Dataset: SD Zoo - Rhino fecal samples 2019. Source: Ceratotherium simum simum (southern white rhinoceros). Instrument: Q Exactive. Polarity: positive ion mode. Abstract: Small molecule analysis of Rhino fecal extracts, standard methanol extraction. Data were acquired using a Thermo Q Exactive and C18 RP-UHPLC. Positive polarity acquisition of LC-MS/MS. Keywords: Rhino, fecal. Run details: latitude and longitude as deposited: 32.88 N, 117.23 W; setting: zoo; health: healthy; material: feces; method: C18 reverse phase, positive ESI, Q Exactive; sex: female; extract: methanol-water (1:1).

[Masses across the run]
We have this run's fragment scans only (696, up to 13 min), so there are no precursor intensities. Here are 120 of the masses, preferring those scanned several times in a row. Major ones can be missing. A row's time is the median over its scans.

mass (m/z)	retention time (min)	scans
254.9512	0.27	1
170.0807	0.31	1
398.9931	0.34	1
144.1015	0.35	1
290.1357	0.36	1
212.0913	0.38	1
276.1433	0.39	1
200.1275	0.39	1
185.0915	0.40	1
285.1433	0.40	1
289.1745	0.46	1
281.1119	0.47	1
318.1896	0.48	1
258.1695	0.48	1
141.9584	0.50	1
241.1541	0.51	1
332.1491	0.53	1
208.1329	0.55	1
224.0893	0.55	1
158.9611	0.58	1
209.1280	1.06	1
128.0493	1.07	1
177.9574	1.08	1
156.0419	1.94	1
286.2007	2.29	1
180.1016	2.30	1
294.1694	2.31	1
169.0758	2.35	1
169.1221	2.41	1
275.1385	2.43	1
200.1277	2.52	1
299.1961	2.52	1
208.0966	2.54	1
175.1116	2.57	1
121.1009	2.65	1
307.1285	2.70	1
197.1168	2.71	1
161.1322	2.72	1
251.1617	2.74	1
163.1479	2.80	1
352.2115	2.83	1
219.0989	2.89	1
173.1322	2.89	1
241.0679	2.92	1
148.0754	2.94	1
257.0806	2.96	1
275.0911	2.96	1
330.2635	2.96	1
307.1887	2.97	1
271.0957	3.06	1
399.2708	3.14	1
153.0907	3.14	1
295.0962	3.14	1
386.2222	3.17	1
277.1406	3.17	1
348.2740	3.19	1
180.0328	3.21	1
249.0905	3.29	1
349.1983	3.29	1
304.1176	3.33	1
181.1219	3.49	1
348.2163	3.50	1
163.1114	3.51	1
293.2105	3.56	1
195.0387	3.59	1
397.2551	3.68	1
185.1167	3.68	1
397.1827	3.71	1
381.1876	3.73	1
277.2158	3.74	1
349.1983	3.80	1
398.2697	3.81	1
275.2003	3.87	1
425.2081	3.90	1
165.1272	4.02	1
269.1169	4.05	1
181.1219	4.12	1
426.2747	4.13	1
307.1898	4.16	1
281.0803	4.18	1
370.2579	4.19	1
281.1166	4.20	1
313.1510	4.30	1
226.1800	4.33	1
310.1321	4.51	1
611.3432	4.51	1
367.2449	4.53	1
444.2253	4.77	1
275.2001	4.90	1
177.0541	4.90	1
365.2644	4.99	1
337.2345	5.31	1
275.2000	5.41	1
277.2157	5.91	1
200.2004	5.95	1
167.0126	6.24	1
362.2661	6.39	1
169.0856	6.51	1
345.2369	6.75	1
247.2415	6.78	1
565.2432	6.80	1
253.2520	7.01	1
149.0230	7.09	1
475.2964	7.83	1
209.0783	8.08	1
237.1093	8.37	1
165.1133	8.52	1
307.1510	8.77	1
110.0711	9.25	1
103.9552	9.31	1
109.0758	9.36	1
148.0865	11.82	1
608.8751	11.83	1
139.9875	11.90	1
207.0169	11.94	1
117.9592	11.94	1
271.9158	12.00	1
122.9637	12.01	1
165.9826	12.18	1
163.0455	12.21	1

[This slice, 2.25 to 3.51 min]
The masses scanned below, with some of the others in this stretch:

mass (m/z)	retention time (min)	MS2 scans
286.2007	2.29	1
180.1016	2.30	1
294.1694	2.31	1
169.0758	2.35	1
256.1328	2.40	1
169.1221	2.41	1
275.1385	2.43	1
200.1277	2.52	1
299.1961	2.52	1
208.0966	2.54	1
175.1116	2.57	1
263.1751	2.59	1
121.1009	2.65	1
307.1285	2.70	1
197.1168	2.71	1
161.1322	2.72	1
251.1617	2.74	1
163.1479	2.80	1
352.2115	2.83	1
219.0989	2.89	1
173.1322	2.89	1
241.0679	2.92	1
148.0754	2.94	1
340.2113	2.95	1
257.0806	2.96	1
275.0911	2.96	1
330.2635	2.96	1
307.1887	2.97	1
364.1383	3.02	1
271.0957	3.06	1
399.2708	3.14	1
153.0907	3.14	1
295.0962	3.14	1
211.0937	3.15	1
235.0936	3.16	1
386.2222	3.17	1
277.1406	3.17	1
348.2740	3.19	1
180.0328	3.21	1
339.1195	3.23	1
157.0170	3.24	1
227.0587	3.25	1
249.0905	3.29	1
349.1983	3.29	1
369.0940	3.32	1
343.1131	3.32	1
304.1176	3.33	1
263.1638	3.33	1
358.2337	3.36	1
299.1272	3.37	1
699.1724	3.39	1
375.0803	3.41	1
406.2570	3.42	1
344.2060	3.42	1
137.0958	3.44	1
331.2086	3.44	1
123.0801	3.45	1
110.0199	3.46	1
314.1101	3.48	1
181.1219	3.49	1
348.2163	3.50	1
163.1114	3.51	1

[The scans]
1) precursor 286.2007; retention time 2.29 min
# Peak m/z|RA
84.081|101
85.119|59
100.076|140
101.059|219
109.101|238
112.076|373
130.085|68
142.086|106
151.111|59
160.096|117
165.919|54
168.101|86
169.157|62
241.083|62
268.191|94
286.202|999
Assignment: Ion formula C15H28NO4+; adduct and structure open.
Peaks:
m/z 84.081 C5H10N+
m/z 100.076 C5H10NO+
m/z 101.059 C5H9O2+
m/z 109.101 C8H13+
m/z 112.076 C6H10NO+
m/z 130.085 C6H12NO2+
m/z 142.086 C7H12NO2+
m/z 151.111 C10H15O+
m/z 160.096 C7H14NO3+
m/z 268.191 C15H26NO3+ (H2O lost)
m/z 286.202 C15H28NO4+ (precursor)

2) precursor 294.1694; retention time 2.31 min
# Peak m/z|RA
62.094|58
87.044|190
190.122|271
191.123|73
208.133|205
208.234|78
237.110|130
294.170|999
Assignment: Ion formula C16H24NO4+; adduct and structure open.
Peaks:
m/z 87.044 C4H7O2+
m/z 190.122 C12H16NO+
m/z 208.133 C12H18NO2+ (C4H6O2 lost)
m/z 294.170 C16H24NO4+ (precursor)

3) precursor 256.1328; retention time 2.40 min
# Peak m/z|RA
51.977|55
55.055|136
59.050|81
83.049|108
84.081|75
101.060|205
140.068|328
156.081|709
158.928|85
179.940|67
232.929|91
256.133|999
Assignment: Likely formula C16H18NO2 ([M]+, ion C16H18NO2+). Likely class: Pyridines and derivatives.
Candidates for C16H18NO2 [M]+, with the chance of each:
O=C(O)CCCC[n+]1ccc(-c2ccccc2)cc1 (in silico), p=0.18
O=C(O)CCCC[n+]1cccc(-c2ccccc2)c1 (in silico), p=0.03
something else, p=0.79
Peaks:
m/z 55.055 C4H7+
m/z 59.050 C3H7O+
m/z 83.049 C5H7O+
m/z 84.081 C5H10N+
m/z 101.060 C5H9O2+
m/z 156.081 C11H10N+
m/z 256.133 C16H18NO2+ (precursor)

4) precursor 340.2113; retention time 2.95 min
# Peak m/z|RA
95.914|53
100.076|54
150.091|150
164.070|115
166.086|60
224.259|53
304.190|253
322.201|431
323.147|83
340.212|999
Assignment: Likely formula C18H29NO5 ([M+H]+, ion C18H30NO5+).
Peaks:
m/z 100.076 C5H10NO+
m/z 150.091 C9H12NO+
m/z 164.070 C9H10NO2+
m/z 166.086 C9H12NO2+
m/z 304.190 C18H26NO3+ (2 H2O lost)
m/z 322.201 C18H28NO4+ (H2O lost)
m/z 340.212 C18H30NO5+ (precursor)

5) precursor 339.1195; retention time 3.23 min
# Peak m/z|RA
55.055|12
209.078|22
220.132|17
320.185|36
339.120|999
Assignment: Tentative composition C18H20NaO5+. A better scan would help confirm this.

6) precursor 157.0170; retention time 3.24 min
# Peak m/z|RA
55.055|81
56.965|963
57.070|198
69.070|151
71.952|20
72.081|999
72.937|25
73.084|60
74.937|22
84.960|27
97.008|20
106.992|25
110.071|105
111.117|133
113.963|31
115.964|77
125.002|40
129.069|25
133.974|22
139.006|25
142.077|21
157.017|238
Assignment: Reads as inorganic or metal-containing ion. A better scan would help confirm this.

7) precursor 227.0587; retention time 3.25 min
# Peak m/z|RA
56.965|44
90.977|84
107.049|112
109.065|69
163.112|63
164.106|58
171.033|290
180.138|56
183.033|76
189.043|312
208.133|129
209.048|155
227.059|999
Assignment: Reads as metal adduct ion. A better scan would help confirm this.

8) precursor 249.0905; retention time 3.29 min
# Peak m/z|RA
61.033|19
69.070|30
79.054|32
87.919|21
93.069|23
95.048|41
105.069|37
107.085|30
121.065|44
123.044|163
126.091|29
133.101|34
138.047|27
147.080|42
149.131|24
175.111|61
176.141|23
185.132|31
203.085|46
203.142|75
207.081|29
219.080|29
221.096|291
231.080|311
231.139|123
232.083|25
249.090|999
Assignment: Ion formula C17H13O2+; adduct and structure open. A better scan would help confirm this.
Peaks:
m/z 79.054 C6H7+
m/z 95.048 C6H7O+
m/z 123.044 C7H7O2+
m/z 203.085 C16H11+ (CH2O2 lost)
m/z 207.081 C15H11O+ (C2H2O lost)
m/z 219.080 C16H11O+ (CH2O lost)
m/z 221.096 C16H13O+ (CO lost)
m/z 231.080 C17H11O+ (H2O lost)
m/z 249.090 C17H13O2+ (precursor)

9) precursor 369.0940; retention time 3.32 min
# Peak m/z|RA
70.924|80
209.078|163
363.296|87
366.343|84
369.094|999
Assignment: Tentative composition C18H18NaO7+. A better scan would help confirm this.

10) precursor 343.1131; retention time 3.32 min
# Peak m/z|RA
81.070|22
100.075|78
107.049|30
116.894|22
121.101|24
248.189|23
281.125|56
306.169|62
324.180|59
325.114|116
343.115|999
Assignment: Fragments with one fitting formula: 121.101 C9H13+, 107.049 C7H7O+, 100.075 C5H10NO+, 81.070 C6H9+.

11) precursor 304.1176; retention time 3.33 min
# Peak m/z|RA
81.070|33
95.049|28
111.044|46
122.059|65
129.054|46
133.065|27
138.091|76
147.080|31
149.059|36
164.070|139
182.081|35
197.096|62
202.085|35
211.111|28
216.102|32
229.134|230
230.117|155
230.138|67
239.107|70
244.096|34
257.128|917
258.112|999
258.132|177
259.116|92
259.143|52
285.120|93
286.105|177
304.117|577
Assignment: Losses from the precursor: CH2O2 to 258.112, C2H2O3 to 230.117. Fragments with one fitting formula: 138.091 C8H12NO+, 122.059 C7H8NO+.

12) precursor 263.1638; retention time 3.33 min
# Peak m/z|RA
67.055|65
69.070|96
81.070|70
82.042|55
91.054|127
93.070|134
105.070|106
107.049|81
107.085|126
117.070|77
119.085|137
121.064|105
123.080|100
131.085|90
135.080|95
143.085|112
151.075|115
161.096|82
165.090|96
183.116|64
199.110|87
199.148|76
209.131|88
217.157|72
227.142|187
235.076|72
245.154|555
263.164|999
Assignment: Ion formula C16H23O3+; adduct and structure open.
Peaks:
m/z 67.055 C5H7+
m/z 69.070 C5H9+
m/z 81.070 C6H9+
m/z 91.054 C7H7+
m/z 93.070 C7H9+
m/z 105.070 C8H9+
m/z 107.049 C7H7O+
m/z 107.085 C8H11+
m/z 117.070 C9H9+
m/z 119.085 C9H11+
m/z 121.064 C8H9O+
m/z 123.080 C8H11O+
m/z 131.085 C10H11+
m/z 135.080 C9H11O+
m/z 143.085 C11H11+
m/z 151.075 C9H11O2+
m/z 161.096 C11H13O+
m/z 165.090 C10H13O2+ (C6H10O lost)
m/z 183.116 C14H15+
m/z 199.148 C15H19+ (CH2O2 + H2O lost)
m/z 227.142 C16H19O+ (2 H2O lost)
m/z 245.154 C16H21O2+ (H2O lost)
m/z 263.164 C16H23O3+ (precursor)

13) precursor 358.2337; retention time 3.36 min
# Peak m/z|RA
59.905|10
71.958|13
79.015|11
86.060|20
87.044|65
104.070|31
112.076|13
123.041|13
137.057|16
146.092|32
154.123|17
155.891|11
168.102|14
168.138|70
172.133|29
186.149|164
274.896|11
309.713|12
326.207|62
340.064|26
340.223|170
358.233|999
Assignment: Tentative composition C17H32N3O5+. A better scan would help confirm this.
Peaks:
m/z 86.060 C4H8NO+
m/z 87.044 C4H7O2+
m/z 104.070 C4H10NO2+
m/z 112.076 C6H10NO+
m/z 146.092 C5H12N3O2+
m/z 154.123 C9H16NO+
m/z 168.102 C9H14NO2+
m/z 168.138 C10H18NO+
m/z 172.133 C9H18NO2+
m/z 186.149 C10H20NO2+
m/z 326.207 C16H28N3O4+ (CH4O lost)
m/z 340.223 C17H30N3O4+ (H2O lost)
m/z 358.233 C17H32N3O5+ (precursor)

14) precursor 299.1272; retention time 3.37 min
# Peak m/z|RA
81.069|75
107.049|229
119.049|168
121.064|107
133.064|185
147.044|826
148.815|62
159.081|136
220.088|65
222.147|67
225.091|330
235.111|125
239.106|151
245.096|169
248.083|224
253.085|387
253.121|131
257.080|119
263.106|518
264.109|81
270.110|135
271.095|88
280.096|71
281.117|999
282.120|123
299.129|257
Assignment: [M+H]+ of C18H18O4, probably Enterolactone, O=C1OCC(Cc2cccc(O)c2)C1Cc1cccc(O)c1.
Candidates for C18H18O4 [M+H]+, with the chance of each:
Enterolactone, O=C1OCC(Cc2cccc(O)c2)C1Cc1cccc(O)c1, p=0.73
something else, p=0.27
Peaks:
m/z 81.069 C6H9+
m/z 107.049 C7H7O+
m/z 119.049 C8H7O+
m/z 121.064 C8H9O+
m/z 133.064 C9H9O+
m/z 147.044 C9H7O2+
m/z 159.081 C11H11O+
m/z 225.091 C15H13O2+ (C3H6O2 lost)
m/z 235.111 C17H15O+ (CH2O2 + H2O lost)
m/z 239.106 C16H15O2+ (C2H4O2 lost)
m/z 245.096 C18H13O+ (3 H2O lost)
m/z 248.083 C17H12O2+•
m/z 253.085 C16H13O3+ (C2H6O lost)
m/z 253.121 C17H17O2+ (CH2O2 lost)
m/z 257.080 C15H13O4+ (C3H6 lost)
m/z 263.106 C18H15O2+ (2 H2O lost)
m/z 281.117 C18H17O3+ (H2O lost)
m/z 299.129 C18H19O4+ (precursor)

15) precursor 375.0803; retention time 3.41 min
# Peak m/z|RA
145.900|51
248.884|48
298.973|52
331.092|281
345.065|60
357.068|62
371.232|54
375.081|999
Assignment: Losses from the precursor: CO2 to 331.092.

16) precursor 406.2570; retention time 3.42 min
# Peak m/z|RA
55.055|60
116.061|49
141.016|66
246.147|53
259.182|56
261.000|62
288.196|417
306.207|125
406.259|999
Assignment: Ion formula C23H36NO5+; adduct and structure open. A better scan would help confirm this.
Peaks:
m/z 55.055 C4H7+
m/z 116.061 C9H8+•
m/z 288.196 C18H26NO2+
m/z 406.259 C23H36NO5+ (precursor)

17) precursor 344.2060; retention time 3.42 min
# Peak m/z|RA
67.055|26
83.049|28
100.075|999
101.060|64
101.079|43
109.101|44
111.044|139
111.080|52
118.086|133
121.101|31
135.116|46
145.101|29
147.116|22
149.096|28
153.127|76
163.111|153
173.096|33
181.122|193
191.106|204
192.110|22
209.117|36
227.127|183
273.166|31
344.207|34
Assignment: Likely formula C17H29NO6 ([M+H]+, ion C17H30NO6+).
Peaks:
m/z 100.075 C5H10NO+
m/z 101.060 C5H9O2+
m/z 109.101 C8H13+
m/z 111.044 C6H7O2+
m/z 111.080 C7H11O+
m/z 118.086 C5H12NO2+
m/z 135.116 C10H15+
m/z 153.127 C10H17O+
m/z 163.111 C11H15O+
m/z 181.122 C11H17O2+
m/z 227.127 C12H19O4+
m/z 344.207 C17H30NO6+ (precursor)

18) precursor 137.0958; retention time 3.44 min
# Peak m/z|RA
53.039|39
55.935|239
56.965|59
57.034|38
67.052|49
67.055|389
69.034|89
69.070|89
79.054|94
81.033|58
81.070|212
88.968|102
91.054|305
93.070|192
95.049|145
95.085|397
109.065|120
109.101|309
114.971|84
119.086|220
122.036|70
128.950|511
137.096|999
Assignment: Ion formula C9H13O+; adduct and structure open.
Peaks:
m/z 53.039 C4H5+ (C5H8O lost)
m/z 57.034 C3H5O+ (C6H8 lost)
m/z 67.055 C5H7+ (C4H6O lost)
m/z 69.034 C4H5O+ (C5H8 lost)
m/z 69.070 C5H9+ (C4H4O lost)
m/z 79.054 C6H7+ (C3H6O lost)
m/z 81.033 C5H5O+ (C4H8 lost)
m/z 81.070 C6H9+ (C3H4O lost)
m/z 91.054 C7H7+ (C2H6O lost)
m/z 93.070 C7H9+ (C2H4O lost)
m/z 95.049 C6H7O+ (C3H6 lost)
m/z 95.085 C7H11+ (C2H2O lost)
m/z 109.065 C7H9O+ (C2H4 lost)
m/z 109.101 C8H13+ (CO lost)
m/z 119.086 C9H11+ (H2O lost)
m/z 137.096 C9H13O+ (precursor)

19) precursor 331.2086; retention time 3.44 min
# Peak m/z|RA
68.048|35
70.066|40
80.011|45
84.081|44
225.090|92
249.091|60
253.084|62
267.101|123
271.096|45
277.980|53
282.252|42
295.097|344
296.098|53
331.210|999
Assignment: Fragments with one fitting formula: 84.081 C5H10N+, 70.066 C4H8N+.

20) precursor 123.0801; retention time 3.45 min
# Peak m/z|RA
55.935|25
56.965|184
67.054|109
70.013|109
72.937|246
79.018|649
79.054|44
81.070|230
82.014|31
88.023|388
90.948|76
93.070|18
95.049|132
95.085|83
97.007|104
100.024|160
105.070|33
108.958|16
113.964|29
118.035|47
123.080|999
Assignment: Likely formula C8H10O ([M+H]+, ion C8H11O+).

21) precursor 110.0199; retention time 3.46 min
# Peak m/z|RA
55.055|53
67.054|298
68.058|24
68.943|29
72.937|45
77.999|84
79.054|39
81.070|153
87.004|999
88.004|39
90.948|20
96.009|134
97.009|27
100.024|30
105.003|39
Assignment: Not annotated.

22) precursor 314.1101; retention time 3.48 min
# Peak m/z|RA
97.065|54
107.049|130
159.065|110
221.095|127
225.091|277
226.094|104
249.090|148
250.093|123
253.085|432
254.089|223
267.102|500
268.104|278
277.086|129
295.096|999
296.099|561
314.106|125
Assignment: Tentative composition C18H17O5+. The selected precursor is its M+1 isotope peak.

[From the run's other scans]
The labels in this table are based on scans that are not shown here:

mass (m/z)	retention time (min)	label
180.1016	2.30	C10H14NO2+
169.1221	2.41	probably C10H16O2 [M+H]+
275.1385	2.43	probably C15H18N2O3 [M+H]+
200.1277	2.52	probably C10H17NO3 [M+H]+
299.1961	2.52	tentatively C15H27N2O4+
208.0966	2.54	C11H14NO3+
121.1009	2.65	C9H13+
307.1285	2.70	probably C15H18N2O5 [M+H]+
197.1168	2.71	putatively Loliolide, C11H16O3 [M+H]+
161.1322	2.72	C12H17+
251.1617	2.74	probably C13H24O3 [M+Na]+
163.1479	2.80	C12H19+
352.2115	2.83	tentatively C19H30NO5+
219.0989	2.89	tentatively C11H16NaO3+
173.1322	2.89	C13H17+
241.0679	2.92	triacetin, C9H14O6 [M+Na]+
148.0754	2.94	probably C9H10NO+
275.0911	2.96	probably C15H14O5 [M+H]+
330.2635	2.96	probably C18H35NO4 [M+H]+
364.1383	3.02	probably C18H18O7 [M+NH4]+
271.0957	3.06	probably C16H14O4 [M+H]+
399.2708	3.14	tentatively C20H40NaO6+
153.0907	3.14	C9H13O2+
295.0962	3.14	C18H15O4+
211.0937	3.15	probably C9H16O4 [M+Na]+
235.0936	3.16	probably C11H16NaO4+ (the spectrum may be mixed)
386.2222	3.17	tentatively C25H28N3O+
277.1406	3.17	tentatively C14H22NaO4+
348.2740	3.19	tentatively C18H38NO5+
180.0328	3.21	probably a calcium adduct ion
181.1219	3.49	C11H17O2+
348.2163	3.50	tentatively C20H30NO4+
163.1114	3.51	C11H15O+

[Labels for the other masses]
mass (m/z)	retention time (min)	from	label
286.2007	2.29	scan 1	C15H28NO4+
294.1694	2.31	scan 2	C16H24NO4+
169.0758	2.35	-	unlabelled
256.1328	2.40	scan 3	probably C16H18NO2 [M]+
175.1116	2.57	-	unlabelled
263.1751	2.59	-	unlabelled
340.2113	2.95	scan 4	probably C18H29NO5 [M+H]+
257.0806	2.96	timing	probably [M+H-H2O]+ of the molecule that gives 275.0911 (C15H14O5)
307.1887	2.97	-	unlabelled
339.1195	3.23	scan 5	tentatively C18H20NaO5+
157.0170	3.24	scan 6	probably an inorganic or metal-containing ion
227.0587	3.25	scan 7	probably a metal adduct ion
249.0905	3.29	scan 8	probably C17H13O2+
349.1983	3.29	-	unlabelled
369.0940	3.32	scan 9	tentatively C18H18NaO7+
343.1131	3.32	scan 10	unlabelled
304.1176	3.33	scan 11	unlabelled
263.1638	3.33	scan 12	C16H23O3+
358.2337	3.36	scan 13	tentatively C17H32N3O5+
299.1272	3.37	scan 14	likely Enterolactone, C18H18O4 [M+H]+
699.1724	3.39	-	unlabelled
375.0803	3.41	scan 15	unlabelled
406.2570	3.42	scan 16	probably C23H36NO5+
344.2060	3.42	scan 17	probably C17H29NO6 [M+H]+
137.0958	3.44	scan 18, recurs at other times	C9H13O+ (perhaps background, or a peak's tail)
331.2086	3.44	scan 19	unlabelled
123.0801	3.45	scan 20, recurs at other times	probably C8H10O [M+H]+ (perhaps background, or a peak's tail)
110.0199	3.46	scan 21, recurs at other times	unlabelled (perhaps background, or a peak's tail)
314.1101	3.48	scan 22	perhaps an isotope peak of C18H17O5+

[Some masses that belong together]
- At 2.96 min, 2 masses probably come from one molecule, C15H14O5: 275.0911 [M+H]+ and 257.0806 [M+H-H2O]+.